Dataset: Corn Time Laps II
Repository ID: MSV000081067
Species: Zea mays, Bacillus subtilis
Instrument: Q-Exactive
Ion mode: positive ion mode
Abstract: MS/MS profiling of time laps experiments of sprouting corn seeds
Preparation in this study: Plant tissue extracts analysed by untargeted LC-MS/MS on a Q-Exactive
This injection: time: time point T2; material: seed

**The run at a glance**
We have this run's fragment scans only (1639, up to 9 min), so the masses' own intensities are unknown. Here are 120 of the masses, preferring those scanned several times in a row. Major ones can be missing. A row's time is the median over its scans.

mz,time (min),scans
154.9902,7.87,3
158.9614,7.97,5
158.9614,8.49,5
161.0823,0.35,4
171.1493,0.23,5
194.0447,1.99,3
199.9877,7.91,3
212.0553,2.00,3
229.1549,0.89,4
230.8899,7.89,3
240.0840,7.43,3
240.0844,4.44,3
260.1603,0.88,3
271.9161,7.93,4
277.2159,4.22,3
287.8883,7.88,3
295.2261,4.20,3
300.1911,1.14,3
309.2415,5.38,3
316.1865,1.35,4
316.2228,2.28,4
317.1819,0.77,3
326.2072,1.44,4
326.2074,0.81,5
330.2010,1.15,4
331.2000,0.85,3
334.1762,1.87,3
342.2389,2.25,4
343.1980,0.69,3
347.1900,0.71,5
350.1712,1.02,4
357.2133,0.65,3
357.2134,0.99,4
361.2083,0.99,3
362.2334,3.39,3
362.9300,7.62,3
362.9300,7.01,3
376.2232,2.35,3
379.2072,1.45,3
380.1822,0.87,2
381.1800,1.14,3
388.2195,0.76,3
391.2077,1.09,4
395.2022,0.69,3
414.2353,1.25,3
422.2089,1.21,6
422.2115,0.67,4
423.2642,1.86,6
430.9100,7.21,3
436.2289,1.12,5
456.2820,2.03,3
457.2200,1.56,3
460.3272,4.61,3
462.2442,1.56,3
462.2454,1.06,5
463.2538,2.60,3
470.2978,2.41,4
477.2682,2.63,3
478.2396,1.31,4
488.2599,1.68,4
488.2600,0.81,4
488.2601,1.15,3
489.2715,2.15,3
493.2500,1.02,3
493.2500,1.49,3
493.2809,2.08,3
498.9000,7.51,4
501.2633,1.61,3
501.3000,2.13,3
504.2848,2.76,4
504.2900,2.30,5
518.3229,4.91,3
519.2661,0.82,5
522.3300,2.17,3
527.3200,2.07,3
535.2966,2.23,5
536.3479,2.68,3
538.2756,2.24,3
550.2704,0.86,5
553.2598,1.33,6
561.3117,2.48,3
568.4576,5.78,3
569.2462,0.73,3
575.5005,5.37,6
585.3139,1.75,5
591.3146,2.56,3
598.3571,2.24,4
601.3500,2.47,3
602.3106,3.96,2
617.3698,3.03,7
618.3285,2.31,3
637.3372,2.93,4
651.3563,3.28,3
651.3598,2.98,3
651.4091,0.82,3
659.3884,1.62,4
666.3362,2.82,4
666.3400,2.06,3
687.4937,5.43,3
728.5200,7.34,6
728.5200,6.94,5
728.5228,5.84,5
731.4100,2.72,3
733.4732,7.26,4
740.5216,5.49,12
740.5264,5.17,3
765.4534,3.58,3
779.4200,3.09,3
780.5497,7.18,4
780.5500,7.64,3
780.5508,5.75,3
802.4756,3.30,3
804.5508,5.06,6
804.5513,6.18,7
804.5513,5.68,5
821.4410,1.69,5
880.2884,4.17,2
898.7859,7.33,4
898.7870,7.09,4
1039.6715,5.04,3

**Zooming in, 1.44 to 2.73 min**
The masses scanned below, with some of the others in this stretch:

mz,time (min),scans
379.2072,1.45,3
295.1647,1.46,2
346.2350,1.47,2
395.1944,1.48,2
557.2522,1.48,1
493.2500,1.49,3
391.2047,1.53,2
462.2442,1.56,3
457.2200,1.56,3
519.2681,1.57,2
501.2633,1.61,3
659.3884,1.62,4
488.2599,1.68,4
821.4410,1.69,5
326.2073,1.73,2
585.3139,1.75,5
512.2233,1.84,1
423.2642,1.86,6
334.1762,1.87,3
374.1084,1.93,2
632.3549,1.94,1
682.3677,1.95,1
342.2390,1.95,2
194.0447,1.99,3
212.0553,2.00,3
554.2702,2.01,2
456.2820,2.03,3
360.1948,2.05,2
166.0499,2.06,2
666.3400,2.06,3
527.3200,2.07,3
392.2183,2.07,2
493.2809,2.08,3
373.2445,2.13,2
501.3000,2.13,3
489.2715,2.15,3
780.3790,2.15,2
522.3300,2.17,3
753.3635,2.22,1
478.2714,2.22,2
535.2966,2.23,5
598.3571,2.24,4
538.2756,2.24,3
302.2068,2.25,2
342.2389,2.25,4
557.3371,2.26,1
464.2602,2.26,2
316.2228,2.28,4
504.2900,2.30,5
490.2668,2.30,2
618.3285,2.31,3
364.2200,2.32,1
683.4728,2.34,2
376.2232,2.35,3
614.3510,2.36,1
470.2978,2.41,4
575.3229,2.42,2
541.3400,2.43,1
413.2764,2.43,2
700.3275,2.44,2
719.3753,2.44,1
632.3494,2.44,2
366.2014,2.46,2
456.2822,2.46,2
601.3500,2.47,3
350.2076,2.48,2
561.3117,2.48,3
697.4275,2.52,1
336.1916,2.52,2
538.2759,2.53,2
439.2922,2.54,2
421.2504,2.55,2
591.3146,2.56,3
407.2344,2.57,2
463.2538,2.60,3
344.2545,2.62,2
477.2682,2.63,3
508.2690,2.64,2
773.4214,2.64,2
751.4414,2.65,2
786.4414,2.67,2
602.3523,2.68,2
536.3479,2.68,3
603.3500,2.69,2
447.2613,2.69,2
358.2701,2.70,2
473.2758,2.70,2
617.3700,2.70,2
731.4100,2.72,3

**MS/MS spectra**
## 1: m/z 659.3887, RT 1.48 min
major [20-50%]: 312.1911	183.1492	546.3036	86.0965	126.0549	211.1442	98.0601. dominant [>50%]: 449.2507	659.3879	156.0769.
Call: C32H51N8O7+; most likely C32H50N8O7 as [M+H]+. No structure assigned. Confidence 0.85.
Fragment ions: 659.3879: C32H51N8O7+ (precursor); 546.3036: C26H40N7O6+; 211.1442: C11H19N2O2+; 183.1492: C10H19N2O+; 156.0769: C6H10N3O2+; 126.0549: C6H8NO2+; 98.0601: C5H8NO+; 86.0965: C5H12N+
Possible structures for C32H50N8O7 [M+H]+ (probability): CC(C)CC(N)C(=O)N1CCCC1C(=O)N1CCCC1C(=O)N1CCCC1C(=O)NC(C(=O)NC(Cc1cnc[nH]1)C(=O)O)C(C)C (in silico): 0.08; CCC(C)C(N)C(=O)N1CCCC1C(=O)N1CCCC1C(=O)N1CCCC1C(=O)NC(C(=O)NC(Cc1cnc[nH]1)C(=O)O)C(C)C (in silico): 0.04; something else: 0.88

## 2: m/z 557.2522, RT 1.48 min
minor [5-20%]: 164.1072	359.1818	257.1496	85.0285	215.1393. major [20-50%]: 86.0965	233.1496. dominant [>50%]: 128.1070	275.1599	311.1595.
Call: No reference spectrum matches. Formula candidates: C26H41N2O9S+, score 0.24. Losses from the precursor: C12H20O10 to 233.1496. Fragments with one fitting formula: 86.0965 C5H12N+, 85.0285 C4H5O2+. Possible markers: 86.0965 (leucine or isoleucine immonium).

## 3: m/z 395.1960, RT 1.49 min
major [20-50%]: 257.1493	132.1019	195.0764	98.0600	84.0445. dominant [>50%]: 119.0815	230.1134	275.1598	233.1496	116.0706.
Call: Tentative composition C23H27N2O4+. This spectrum alone may not be enough to confirm it. Confidence 0.53.
Fragment ions: 257.1493: C12H21N2O4+; 195.0764: C9H11N2O3+; 132.1019: C6H14NO2+; 119.0815: C4H11N2O2+; 116.0706: C5H10NO2+; 98.0600: C5H8NO+; 84.0445: C4H6NO+

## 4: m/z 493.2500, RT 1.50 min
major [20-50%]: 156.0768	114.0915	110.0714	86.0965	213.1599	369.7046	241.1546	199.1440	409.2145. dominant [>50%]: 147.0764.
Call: Tentative composition C20H37N4O10+. A better scan would help confirm this. Confidence 0.53.
Fragment ions: 241.1546: C12H21N2O3+; 213.1599: C11H21N2O2+; 199.1440: C10H19N2O2+; 156.0768: C6H10N3O2+; 147.0764: C5H11N2O3+; 114.0915: C6H12NO+; 110.0714: C5H8N3+; 86.0965: C5H12N+

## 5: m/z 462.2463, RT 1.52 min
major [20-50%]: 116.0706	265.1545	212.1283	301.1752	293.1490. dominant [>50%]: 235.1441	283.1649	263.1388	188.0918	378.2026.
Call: C20H36N3O9+; most likely C20H35N3O9 as [M+H]+. No structure assigned. Confidence 0.88.
Fragment ions: 378.2026: C19H28N3O5+; 301.1752: C14H25N2O5+; 283.1649: C14H23N2O4+; 265.1545: C14H21N2O3+; 235.1441: C13H19N2O2+; 212.1283: C11H18NO3+; 188.0918: C8H14NO4+; 116.0706: C5H10NO2+
Possible structures for C20H35N3O9 [M+H]+ (probability): CC(C)CC(NC(=O)C(C)NCC(=O)C(O)C(O)C(O)CO)C(=O)N1CCCC1C(=O)O (in silico): 0.07; CCC(C)C(NC(=O)C(C)NCC(=O)C(O)C(O)C(O)CO)C(=O)N1CCCC1C(=O)O (in silico): 0.05; something else: 0.88

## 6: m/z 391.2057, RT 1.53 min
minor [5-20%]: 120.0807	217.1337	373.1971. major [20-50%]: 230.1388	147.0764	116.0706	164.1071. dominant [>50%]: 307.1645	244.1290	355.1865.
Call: C17H31N2O8+; most likely C17H30N2O8 as [M+H]+. No structure assigned. Confidence 0.88. Class: Carboxylic acids and derivatives. A better scan would help confirm this.
Fragment ions: 373.1971: C17H29N2O7+ (loss of H2O); 355.1865: C17H27N2O6+ (loss of 2 H2O); 307.1645: C16H23N2O4+; 230.1388: C11H20NO4+; 164.1071: C10H14NO+; 147.0764: C5H11N2O3+; 120.0807: C8H10N+; 116.0706: C5H10NO2+
Possible structures for C17H30N2O8 [M+H]+ (probability): CC(C)CC(NCC(=O)C(O)C(O)C(O)CO)C(=O)N1CCCC1C(=O)O (in silico): 0.12; something else: 0.88

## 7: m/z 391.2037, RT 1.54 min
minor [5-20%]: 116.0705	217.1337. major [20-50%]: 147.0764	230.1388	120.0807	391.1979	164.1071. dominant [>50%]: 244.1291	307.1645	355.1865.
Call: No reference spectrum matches. Formula: undetermined. Fragments with one fitting formula: 120.0807 C8H10N+, 116.0705 C5H10NO2+. Possible markers: 120.0807 (phenylalanine immonium).

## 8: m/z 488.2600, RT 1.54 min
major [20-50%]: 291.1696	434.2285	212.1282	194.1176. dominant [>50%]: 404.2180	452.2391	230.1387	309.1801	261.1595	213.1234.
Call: C22H38N3O9+; most likely C22H37N3O9 as [M+H]+. No structure assigned. Confidence 0.85.
Fragment ions: 452.2391: C22H34N3O7+ (loss of 2 H2O); 434.2285: C22H32N3O6+ (loss of 3 H2O); 404.2180: C21H30N3O5+; 309.1801: C16H25N2O4+; 291.1696: C16H23N2O3+; 261.1595: C15H21N2O2+; 230.1387: C11H20NO4+; 213.1234: C10H17N2O3+; 212.1282: C11H18NO3+; 194.1176: C11H16NO2+
Possible structures for C22H37N3O9 [M+H]+ (probability): CC(C)CC(NCC(=O)C(O)C(O)C(O)CO)C(=O)N1CCCC1C(=O)N1CCCC1C(=O)O (in silico): 0.09; CCC(C)C(NCC(=O)C(O)C(O)C(O)CO)C(=O)N1CCCC1C(=O)N1CCCC1C(=O)O (in silico): 0.05; something else: 0.86

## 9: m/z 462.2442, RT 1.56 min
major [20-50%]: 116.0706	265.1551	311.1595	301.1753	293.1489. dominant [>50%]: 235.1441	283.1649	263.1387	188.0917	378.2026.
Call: C20H36N3O9+; most likely C20H35N3O9 as [M+H]+. No structure assigned. Confidence 0.88.
Fragment ions: 378.2026: C19H28N3O5+; 311.1595: C15H23N2O5+; 301.1753: C14H25N2O5+; 283.1649: C14H23N2O4+; 265.1551: C14H21N2O3+; 235.1441: C13H19N2O2+; 188.0917: C8H14NO4+; 116.0706: C5H10NO2+
Possible structures for C20H35N3O9 [M+H]+ (probability): CC(C)CC(NC(=O)C(C)NCC(=O)C(O)C(O)C(O)CO)C(=O)N1CCCC1C(=O)O (in silico): 0.07; CCC(C)C(NC(=O)C(C)NCC(=O)C(O)C(O)C(O)CO)C(=O)N1CCCC1C(=O)O (in silico): 0.05; something else: 0.88

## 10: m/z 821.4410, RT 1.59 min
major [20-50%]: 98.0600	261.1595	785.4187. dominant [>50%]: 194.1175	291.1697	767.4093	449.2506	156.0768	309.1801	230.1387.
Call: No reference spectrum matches. Formula: undetermined. Losses from the precursor: 2 H2O to 785.4187, 3 H2O to 767.4093.

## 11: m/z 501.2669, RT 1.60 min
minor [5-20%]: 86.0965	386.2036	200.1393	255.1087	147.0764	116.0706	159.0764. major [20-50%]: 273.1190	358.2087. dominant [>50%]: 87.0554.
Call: C21H37N6O8+; most likely C21H36N6O8 as [M+H]+. No structure assigned. Confidence 0.93. Class: Polypeptides. A better scan would help confirm this.
Fragment ions: 386.2036: C16H28N5O6+; 358.2087: C15H28N5O5+; 273.1190: C10H17N4O5+; 200.1393: C9H18N3O2+; 159.0764: C6H11N2O3+; 147.0764: C5H11N2O3+; 116.0706: C5H10NO2+; 87.0554: C3H7N2O+; 86.0965: C5H12N+

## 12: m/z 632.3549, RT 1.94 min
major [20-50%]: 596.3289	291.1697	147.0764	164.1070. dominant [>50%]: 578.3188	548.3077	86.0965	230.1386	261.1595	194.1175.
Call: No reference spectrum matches. Formula candidates: C33H50N3O9+, score 0.12. Fragments with one fitting formula: 86.0965 C5H12N+. Possible markers: 86.0965 (leucine or isoleucine immonium).

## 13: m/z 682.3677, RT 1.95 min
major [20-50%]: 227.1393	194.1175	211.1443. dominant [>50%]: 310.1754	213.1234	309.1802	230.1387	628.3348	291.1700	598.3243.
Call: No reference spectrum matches. Formula: undetermined. Losses from the precursor: 3 H2O to 628.3348.

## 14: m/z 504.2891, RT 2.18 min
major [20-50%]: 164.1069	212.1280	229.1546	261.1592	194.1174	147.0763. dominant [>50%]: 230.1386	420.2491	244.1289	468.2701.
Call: Tentative composition C23H42N3O9+. Confidence 0.56.
Fragment ions: 468.2701: C23H38N3O7+ (loss of 2 H2O); 420.2491: C22H34N3O5+; 261.1592: C15H21N2O2+; 244.1289: C10H18N3O4+; 230.1386: C11H20NO4+; 229.1546: C11H21N2O3+; 212.1280: C11H18NO3+; 194.1174: C11H16NO2+; 164.1069: C10H14NO+; 147.0763: C5H11N2O3+

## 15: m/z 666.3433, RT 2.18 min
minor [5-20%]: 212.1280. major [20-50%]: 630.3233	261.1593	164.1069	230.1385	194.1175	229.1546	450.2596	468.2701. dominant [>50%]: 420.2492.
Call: Tentative composition C28H49N7NaO10+. Another ion of the same compound would help confirm this. Confidence 0.69.
Fragment ions: 261.1593: C15H21N2O2+; 229.1546: C11H21N2O3+; 212.1280: C11H18NO3+; 194.1175: C11H16NO2+; 164.1069: C10H14NO+

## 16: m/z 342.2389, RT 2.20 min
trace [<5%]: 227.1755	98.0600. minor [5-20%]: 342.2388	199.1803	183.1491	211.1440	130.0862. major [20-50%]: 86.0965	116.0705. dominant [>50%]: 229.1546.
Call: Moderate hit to diprotin A, CCC(C)C(N)C(=O)N1CCCC1C(=O)NC(C(=O)O)C(C)CC; C17H31N3O4 as [M+H]+. The formula is firmer than the structure. Belongs to Organic acids and derivatives > Carboxylic acids and derivatives.
Fragment ions: 342.2388: C17H32N3O4+ (precursor); 229.1546: C11H21N2O3+; 211.1440: C11H19N2O2+; 183.1491: C10H19N2O+; 98.0600: C5H8NO+; 86.0965: C5H12N+

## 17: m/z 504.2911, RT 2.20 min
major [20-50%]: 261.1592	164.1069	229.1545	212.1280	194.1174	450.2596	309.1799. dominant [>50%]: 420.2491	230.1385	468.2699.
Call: Tentative composition C23H42N3O9+. Confidence 0.56.
Fragment ions: 468.2699: C23H38N3O7+ (loss of 2 H2O); 450.2596: C23H36N3O6+ (loss of 3 H2O); 420.2491: C22H34N3O5+; 309.1799: C16H25N2O4+; 261.1592: C15H21N2O2+; 230.1385: C11H20NO4+; 229.1545: C11H21N2O3+; 212.1280: C11H18NO3+; 194.1174: C11H16NO2+; 164.1069: C10H14NO+

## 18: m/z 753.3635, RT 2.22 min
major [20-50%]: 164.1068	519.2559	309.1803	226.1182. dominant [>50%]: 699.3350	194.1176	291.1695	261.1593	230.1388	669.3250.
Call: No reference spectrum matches. Formula: undetermined. Losses from the precursor: 3 H2O to 699.3350.

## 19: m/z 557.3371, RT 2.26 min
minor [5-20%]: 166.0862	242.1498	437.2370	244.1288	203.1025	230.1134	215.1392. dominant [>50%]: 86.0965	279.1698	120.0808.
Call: Possibly a dimer of the ion at 279.1698. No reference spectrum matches. Formula: undetermined. Fragments with one fitting formula: 120.0808 C8H10N+, 86.0965 C5H12N+. Possible markers: 120.0808 (phenylalanine immonium), 86.0965 (leucine or isoleucine immonium).

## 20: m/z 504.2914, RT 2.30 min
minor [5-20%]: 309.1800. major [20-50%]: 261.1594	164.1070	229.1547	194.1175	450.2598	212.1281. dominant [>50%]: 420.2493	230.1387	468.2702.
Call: Tentative composition C23H42N3O9+. Confidence 0.56.
Fragment ions: 468.2702: C23H38N3O7+ (loss of 2 H2O); 450.2598: C23H36N3O6+ (loss of 3 H2O); 420.2493: C22H34N3O5+; 309.1800: C16H25N2O4+; 261.1594: C15H21N2O2+; 230.1387: C11H20NO4+; 229.1547: C11H21N2O3+; 212.1281: C11H18NO3+; 194.1175: C11H16NO2+; 164.1070: C10H14NO+

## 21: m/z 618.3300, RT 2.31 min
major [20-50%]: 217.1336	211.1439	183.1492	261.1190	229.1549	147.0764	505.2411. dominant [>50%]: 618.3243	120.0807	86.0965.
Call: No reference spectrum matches. Formula: undetermined. Fragments with one fitting formula: 147.0764 C5H11N2O3+, 120.0807 C8H10N+, 86.0965 C5H12N+. Possible markers: 120.0807 (phenylalanine immonium), 86.0965 (leucine or isoleucine immonium).

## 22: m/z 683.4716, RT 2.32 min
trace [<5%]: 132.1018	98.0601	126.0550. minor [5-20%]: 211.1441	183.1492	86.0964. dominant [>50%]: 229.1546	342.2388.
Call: Tentative composition C34H63N6O8+. Confidence 0.80.
Fragment ions: 342.2388: C17H32N3O4+; 229.1546: C11H21N2O3+; 211.1441: C11H19N2O2+; 183.1492: C10H19N2O+; 86.0964: C5H12N+

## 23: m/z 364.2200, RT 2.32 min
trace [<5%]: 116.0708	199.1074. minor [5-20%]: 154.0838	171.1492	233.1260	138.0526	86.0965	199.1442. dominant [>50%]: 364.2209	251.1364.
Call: Comes out with scan 16, and together they fit one molecule, C17H31N3O4, as [M+H]+ there and [M+Na]+ here. [M+Na]+ of C17H31N3O4; a weak lead is diprotin A, CCC(C)C(N)C(=O)N1CCCC1C(=O)NC(C(=O)O)C(C)CC or something close to it. Confidence 0.58.
Fragment ions: 364.2209: C17H31N3NaO4+ (precursor); 251.1364: C11H20N2NaO3+; 233.1260: C11H18N2NaO2+; 199.1442: C10H19N2O2+; 199.1074: C9H15N2O3+; 171.1492: C9H19N2O+; 154.0838: C6H13NNaO2+; 138.0526: C5H9NNaO2+; 116.0708: C5H10NO2+; 86.0965: C5H12N+
Possible structures for C17H31N3O4 [M+Na]+ (probability): diprotin A, CCC(C)C(N)C(=O)N1CCCC1C(=O)NC(C(=O)O)C(C)CC: 0.19; something else: 0.81

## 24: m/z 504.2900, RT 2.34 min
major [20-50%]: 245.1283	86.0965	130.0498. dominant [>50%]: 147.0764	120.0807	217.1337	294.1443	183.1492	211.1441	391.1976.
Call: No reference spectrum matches. Formula candidates: C23H42N3O9+, score 0.22. Fragments with one fitting formula: 147.0764 C5H11N2O3+, 130.0498 C5H8NO3+, 120.0807 C8H10N+, 86.0965 C5H12N+. Possible markers: 120.0807 (phenylalanine immonium), 86.0965 (leucine or isoleucine immonium).

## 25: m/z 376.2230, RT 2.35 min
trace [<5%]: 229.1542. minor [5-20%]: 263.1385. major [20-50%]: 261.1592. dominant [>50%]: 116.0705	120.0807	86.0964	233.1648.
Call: [M+H]+ of C20H29N3O4; a weak lead is Leu-Phe-Pro, CC(C)CC(N)C(=O)NC(Cc1ccccc1)C(=O)N1CCCC1C(=O)O or something close to it. Confidence 0.52. Class: Carboxylic acids and derivatives.
Fragment ions: 263.1385: C14H19N2O3+; 261.1592: C15H21N2O2+; 233.1648: C14H21N2O+; 120.0807: C8H10N+; 116.0705: C5H10NO2+; 86.0964: C5H12N+
Possible structures for C20H29N3O4 [M+H]+ (probability): Leu-Phe-Pro, CC(C)CC(N)C(=O)NC(Cc1ccccc1)C(=O)N1CCCC1C(=O)O: 0.25; Ile-Phe-Pro, CCC(C)C(N)C(=O)NC(Cc1ccccc1)C(=O)N1CCCC1C(=O)O: 0.09; Phe-Leu-Pro, CC(C)CC(NC(=O)C(N)Cc1ccccc1)C(=O)N1CCCC1C(=O)O: 0.04; Phe-Ile-Pro, CCC(C)C(NC(=O)C(N)Cc1ccccc1)C(=O)N1CCCC1C(=O)O: 0.04; something else: 0.58

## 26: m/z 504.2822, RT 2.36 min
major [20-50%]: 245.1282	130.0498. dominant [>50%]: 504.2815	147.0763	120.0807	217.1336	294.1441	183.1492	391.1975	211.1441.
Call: C25H38N5O6+; most likely C25H37N5O6 as [M+H]+. No structure assigned. A better scan would help confirm this. Confidence 0.86.
Fragment ions: 504.2815: C25H38N5O6+ (precursor); 391.1975: C19H27N4O5+; 294.1441: C14H20N3O4+; 245.1282: C14H17N2O2+; 217.1336: C13H17N2O+; 211.1441: C11H19N2O2+; 183.1492: C10H19N2O+; 147.0763: C5H11N2O3+; 130.0498: C5H8NO3+; 120.0807: C8H10N+

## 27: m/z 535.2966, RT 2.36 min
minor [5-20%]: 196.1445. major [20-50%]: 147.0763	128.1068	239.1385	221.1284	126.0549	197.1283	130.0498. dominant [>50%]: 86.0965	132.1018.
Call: Tentative composition C23H43N4O10+. Confidence 0.58.
Fragment ions: 239.1385: C12H19N2O3+; 221.1284: C12H17N2O2+; 197.1283: C10H17N2O2+; 196.1445: C10H18N3O+; 147.0763: C5H11N2O3+; 132.1018: C6H14NO2+; 130.0498: C5H8NO3+; 128.1068: C7H14NO+; 126.0549: C6H8NO2+; 86.0965: C5H12N+

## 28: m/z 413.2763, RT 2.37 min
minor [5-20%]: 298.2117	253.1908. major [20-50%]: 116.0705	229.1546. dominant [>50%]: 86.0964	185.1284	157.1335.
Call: [M+H]+ of C20H36N4O5; a weak lead is CCC(C)C(N)C(=O)NC(CC(C)C)C(=O)NC(C)C(=O)N1CCCC1C(=O)O or something close to it. Confidence 0.52. Class: Polypeptides.
Fragment ions: 298.2117: C15H28N3O3+; 253.1908: C14H25N2O2+; 229.1546: C11H21N2O3+; 185.1284: C9H17N2O2+; 157.1335: C8H17N2O+; 116.0705: C5H10NO2+; 86.0964: C5H12N+

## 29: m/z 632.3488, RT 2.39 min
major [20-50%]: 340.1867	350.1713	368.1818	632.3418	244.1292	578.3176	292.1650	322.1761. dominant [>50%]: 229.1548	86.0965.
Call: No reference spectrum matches. Formula: undetermined. Losses from the precursor: 3 H2O to 578.3176. Fragments with one fitting formula: 86.0965 C5H12N+. Possible markers: 86.0965 (leucine or isoleucine immonium).

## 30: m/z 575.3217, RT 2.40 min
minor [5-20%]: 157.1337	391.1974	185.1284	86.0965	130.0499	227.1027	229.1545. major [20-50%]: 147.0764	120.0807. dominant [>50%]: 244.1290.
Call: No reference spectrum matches. Formula: undetermined. Fragments with one fitting formula: 130.0499 C5H8NO3+, 120.0807 C8H10N+, 86.0965 C5H12N+. Possible markers: 120.0807 (phenylalanine immonium).

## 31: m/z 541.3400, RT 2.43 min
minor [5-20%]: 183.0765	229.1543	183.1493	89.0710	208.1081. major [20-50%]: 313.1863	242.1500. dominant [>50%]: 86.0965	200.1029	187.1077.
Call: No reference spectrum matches. Formula: undetermined. Fragments with one fitting formula: 89.0710 C3H9N2O+, 86.0965 C5H12N+. Possible markers: 86.0965 (leucine or isoleucine immonium).

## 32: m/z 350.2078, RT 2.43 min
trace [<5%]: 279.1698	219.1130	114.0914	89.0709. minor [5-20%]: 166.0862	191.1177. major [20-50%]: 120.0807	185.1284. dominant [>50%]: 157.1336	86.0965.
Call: Likely Ile-Ala-Phe, CCC(C)C(N)C(=O)NC(C)C(=O)NC(Cc1ccccc1)C(=O)O or a close isomer (C18H27N3O4, [M+H]+). Confidence 0.72. Class: Polypeptides.
Fragment ions: 191.1177: C11H15N2O+; 185.1284: C9H17N2O2+; 166.0862: C9H12NO2+; 157.1336: C8H17N2O+; 120.0807: C8H10N+; 86.0965: C5H12N+

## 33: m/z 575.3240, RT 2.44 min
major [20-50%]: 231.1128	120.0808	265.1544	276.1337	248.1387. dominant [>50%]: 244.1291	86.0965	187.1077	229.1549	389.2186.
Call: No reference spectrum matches. Formula: undetermined. Fragments with one fitting formula: 120.0808 C8H10N+, 86.0965 C5H12N+. Possible markers: 120.0808 (phenylalanine immonium), 86.0965 (leucine or isoleucine immonium).

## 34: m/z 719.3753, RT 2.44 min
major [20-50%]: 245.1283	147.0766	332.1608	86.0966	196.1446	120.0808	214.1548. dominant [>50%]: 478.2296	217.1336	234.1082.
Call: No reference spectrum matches. Formula candidates: C37H55N2O12+, score 0.13. Fragments with one fitting formula: 120.0808 C8H10N+, 86.0966 C5H12N+. Possible markers: 120.0808 (phenylalanine immonium), 86.0966 (leucine or isoleucine immonium).

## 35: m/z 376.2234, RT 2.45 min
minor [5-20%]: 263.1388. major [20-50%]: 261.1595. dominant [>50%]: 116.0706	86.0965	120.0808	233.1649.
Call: [M+H]+ of C20H29N3O4; a weak lead is Leu-Phe-Pro, CC(C)CC(N)C(=O)NC(Cc1ccccc1)C(=O)N1CCCC1C(=O)O or something close to it. Confidence 0.52.
Fragment ions: 263.1388: C14H19N2O3+; 261.1595: C15H21N2O2+; 233.1649: C14H21N2O+; 120.0808: C8H10N+; 116.0706: C5H10NO2+; 86.0965: C5H12N+
Possible structures for C20H29N3O4 [M+H]+ (probability): Leu-Phe-Pro, CC(C)CC(N)C(=O)NC(Cc1ccccc1)C(=O)N1CCCC1C(=O)O: 0.25; Ile-Phe-Pro, CCC(C)C(N)C(=O)NC(Cc1ccccc1)C(=O)N1CCCC1C(=O)O: 0.09; Phe-Leu-Pro, CC(C)CC(NC(=O)C(N)Cc1ccccc1)C(=O)N1CCCC1C(=O)O: 0.04; Phe-Ile-Pro, CCC(C)C(NC(=O)C(N)Cc1ccccc1)C(=O)N1CCCC1C(=O)O: 0.04; something else: 0.58

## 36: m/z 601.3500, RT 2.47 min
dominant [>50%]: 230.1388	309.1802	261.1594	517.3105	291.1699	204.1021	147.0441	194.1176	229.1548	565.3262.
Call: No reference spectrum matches. Formula: undetermined.

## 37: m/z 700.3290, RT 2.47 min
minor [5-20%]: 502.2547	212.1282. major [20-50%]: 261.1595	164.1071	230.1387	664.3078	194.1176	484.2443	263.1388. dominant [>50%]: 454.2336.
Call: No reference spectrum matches. Formula: undetermined. Losses from the precursor: 2 H2O to 664.3078.

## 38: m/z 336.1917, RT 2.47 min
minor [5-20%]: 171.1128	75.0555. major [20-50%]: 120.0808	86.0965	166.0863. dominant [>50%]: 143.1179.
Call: C17H26N3O4+; most likely C17H25N3O4 as [M+H]+. No structure assigned. Confidence 0.99.
Fragment ions: 171.1128: C8H15N2O2+; 166.0863: C9H12NO2+; 143.1179: C7H15N2O+; 120.0808: C8H10N+; 86.0965: C5H12N+; 75.0555: C2H7N2O+
Possible structures for C17H25N3O4 [M+H]+ (probability): Gly-Ile-Phe, CCC(C)C(NC(=O)CN)C(=O)NC(Cc1ccccc1)C(=O)O: 0.22; Gly-Leu-Phe, CC(C)CC(NC(=O)CN)C(=O)NC(Cc1ccccc1)C(=O)O: 0.19; something else: 0.59

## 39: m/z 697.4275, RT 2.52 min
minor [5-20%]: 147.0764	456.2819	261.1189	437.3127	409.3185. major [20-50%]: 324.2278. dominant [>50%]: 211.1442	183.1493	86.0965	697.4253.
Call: C32H57N8O9+; most likely C32H56N8O9 as [M+H]+. No structure assigned. Confidence 0.90.
Fragment ions: 697.4253: C32H57N8O9+ (precursor); 456.2819: C21H38N5O6+; 324.2278: C17H30N3O3+; 261.1189: C9H17N4O5+; 211.1442: C11H19N2O2+; 183.1493: C10H19N2O+; 147.0764: C5H11N2O3+; 86.0965: C5H12N+

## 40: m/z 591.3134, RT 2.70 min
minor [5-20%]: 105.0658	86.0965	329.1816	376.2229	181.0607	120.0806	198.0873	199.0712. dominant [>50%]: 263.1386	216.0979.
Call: C28H43N6O8+; most likely C28H42N6O8 as [M+H]+. No structure assigned. Confidence 0.92. Class: Polypeptides. A better scan would help confirm this.
Fragment ions: 376.2229: C20H30N3O4+; 329.1816: C14H25N4O5+; 263.1386: C14H19N2O3+; 216.0979: C8H14N3O4+; 199.0712: C8H11N2O4+; 198.0873: C8H12N3O3+; 181.0607: C8H9N2O3+; 120.0806: C8H10N+; 105.0658: C3H9N2O2+; 86.0965: C5H12N+

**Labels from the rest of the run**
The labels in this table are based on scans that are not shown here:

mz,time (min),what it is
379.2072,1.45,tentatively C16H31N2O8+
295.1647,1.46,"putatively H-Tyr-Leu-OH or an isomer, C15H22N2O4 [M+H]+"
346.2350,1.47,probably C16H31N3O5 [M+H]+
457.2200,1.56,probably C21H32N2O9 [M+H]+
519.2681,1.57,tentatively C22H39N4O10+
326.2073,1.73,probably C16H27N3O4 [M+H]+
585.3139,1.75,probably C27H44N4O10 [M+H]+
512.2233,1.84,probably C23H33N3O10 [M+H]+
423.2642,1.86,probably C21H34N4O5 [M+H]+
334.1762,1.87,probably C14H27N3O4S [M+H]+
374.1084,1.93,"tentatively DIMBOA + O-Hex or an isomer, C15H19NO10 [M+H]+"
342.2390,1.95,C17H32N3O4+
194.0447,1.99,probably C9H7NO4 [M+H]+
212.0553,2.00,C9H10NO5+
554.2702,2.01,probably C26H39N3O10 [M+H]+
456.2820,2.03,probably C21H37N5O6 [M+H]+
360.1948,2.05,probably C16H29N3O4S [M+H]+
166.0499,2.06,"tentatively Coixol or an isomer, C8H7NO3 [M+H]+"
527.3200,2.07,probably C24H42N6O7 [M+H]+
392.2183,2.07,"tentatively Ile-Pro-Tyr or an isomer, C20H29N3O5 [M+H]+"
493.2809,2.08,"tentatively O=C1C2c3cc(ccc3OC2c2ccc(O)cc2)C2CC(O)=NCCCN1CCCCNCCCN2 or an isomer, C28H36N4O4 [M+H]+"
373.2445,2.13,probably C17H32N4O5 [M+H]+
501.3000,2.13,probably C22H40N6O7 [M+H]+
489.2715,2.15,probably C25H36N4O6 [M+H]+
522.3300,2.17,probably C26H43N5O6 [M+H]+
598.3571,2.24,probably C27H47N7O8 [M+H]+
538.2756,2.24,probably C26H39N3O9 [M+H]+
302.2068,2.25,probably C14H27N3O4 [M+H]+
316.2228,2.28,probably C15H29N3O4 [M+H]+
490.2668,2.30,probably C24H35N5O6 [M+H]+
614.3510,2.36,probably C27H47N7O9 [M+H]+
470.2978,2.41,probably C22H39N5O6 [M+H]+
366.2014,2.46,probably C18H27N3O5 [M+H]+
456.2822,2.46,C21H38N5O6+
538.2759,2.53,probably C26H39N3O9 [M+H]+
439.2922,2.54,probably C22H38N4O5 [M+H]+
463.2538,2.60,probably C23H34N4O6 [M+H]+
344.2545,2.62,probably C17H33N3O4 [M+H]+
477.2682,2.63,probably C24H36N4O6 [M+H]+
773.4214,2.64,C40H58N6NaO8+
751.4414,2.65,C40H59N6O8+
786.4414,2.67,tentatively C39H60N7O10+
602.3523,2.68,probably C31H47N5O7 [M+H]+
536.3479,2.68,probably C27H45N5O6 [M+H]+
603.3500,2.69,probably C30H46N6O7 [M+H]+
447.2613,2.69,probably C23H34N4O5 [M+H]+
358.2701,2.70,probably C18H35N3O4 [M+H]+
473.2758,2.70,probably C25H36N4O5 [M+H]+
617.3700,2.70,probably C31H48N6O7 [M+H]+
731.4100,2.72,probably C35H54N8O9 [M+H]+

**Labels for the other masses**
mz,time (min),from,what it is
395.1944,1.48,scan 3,tentatively C23H27N2O4+
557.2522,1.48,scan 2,no label
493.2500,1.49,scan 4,tentatively C20H37N4O10+
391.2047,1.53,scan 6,probably C17H30N2O8 [M+H]+
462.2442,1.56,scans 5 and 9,probably C20H35N3O9 [M+H]+
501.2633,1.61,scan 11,probably C21H36N6O8 [M+H]+
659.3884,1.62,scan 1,probably C32H50N8O7 [M+H]+
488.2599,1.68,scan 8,probably C22H37N3O9 [M+H]+
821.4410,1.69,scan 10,no label
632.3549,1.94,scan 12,no label
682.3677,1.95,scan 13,no label
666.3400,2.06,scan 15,tentatively C28H49N7NaO10+
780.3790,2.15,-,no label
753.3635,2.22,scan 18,no label
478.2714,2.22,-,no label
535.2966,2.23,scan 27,tentatively C23H43N4O10+
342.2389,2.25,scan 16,"tentatively diprotin A or an isomer, C17H31N3O4 [M+H]+"
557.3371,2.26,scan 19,no label
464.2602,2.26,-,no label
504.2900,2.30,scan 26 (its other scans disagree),probably C25H37N5O6 [M+H]+
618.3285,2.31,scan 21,no label
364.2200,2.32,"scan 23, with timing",probably [M+Na]+ of the molecule that gives 342.2389 (tentatively diprotin A or an isomer)
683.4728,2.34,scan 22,tentatively C34H63N6O8+
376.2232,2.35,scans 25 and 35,"tentatively Leu-Phe-Pro or an isomer, C20H29N3O4 [M+H]+"
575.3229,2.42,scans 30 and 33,no label
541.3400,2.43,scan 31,no label
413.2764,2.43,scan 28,"tentatively CCC(C)C(N)C(=O)NC(CC(C)C)C(=O)NC(C)C(=O)N1CCCC1C(=O)O or an isomer, C20H36N4O5 [M+H]+"
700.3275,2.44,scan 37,no label
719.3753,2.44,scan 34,no label
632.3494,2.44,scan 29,no label
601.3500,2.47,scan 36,no label
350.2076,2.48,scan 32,"likely Ile-Ala-Phe or an isomer, C18H27N3O4 [M+H]+"
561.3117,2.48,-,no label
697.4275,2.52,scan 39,probably C32H56N8O9 [M+H]+
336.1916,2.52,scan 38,probably C17H25N3O4 [M+H]+
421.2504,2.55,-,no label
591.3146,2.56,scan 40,probably C28H42N6O8 [M+H]+
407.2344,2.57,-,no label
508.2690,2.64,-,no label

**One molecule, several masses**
- At 2.25 min, 2 masses probably come from one molecule, tentatively diprotin A or an isomer (C17H31N3O4): 342.2389 [M+H]+ and 364.2200 [M+Na]+.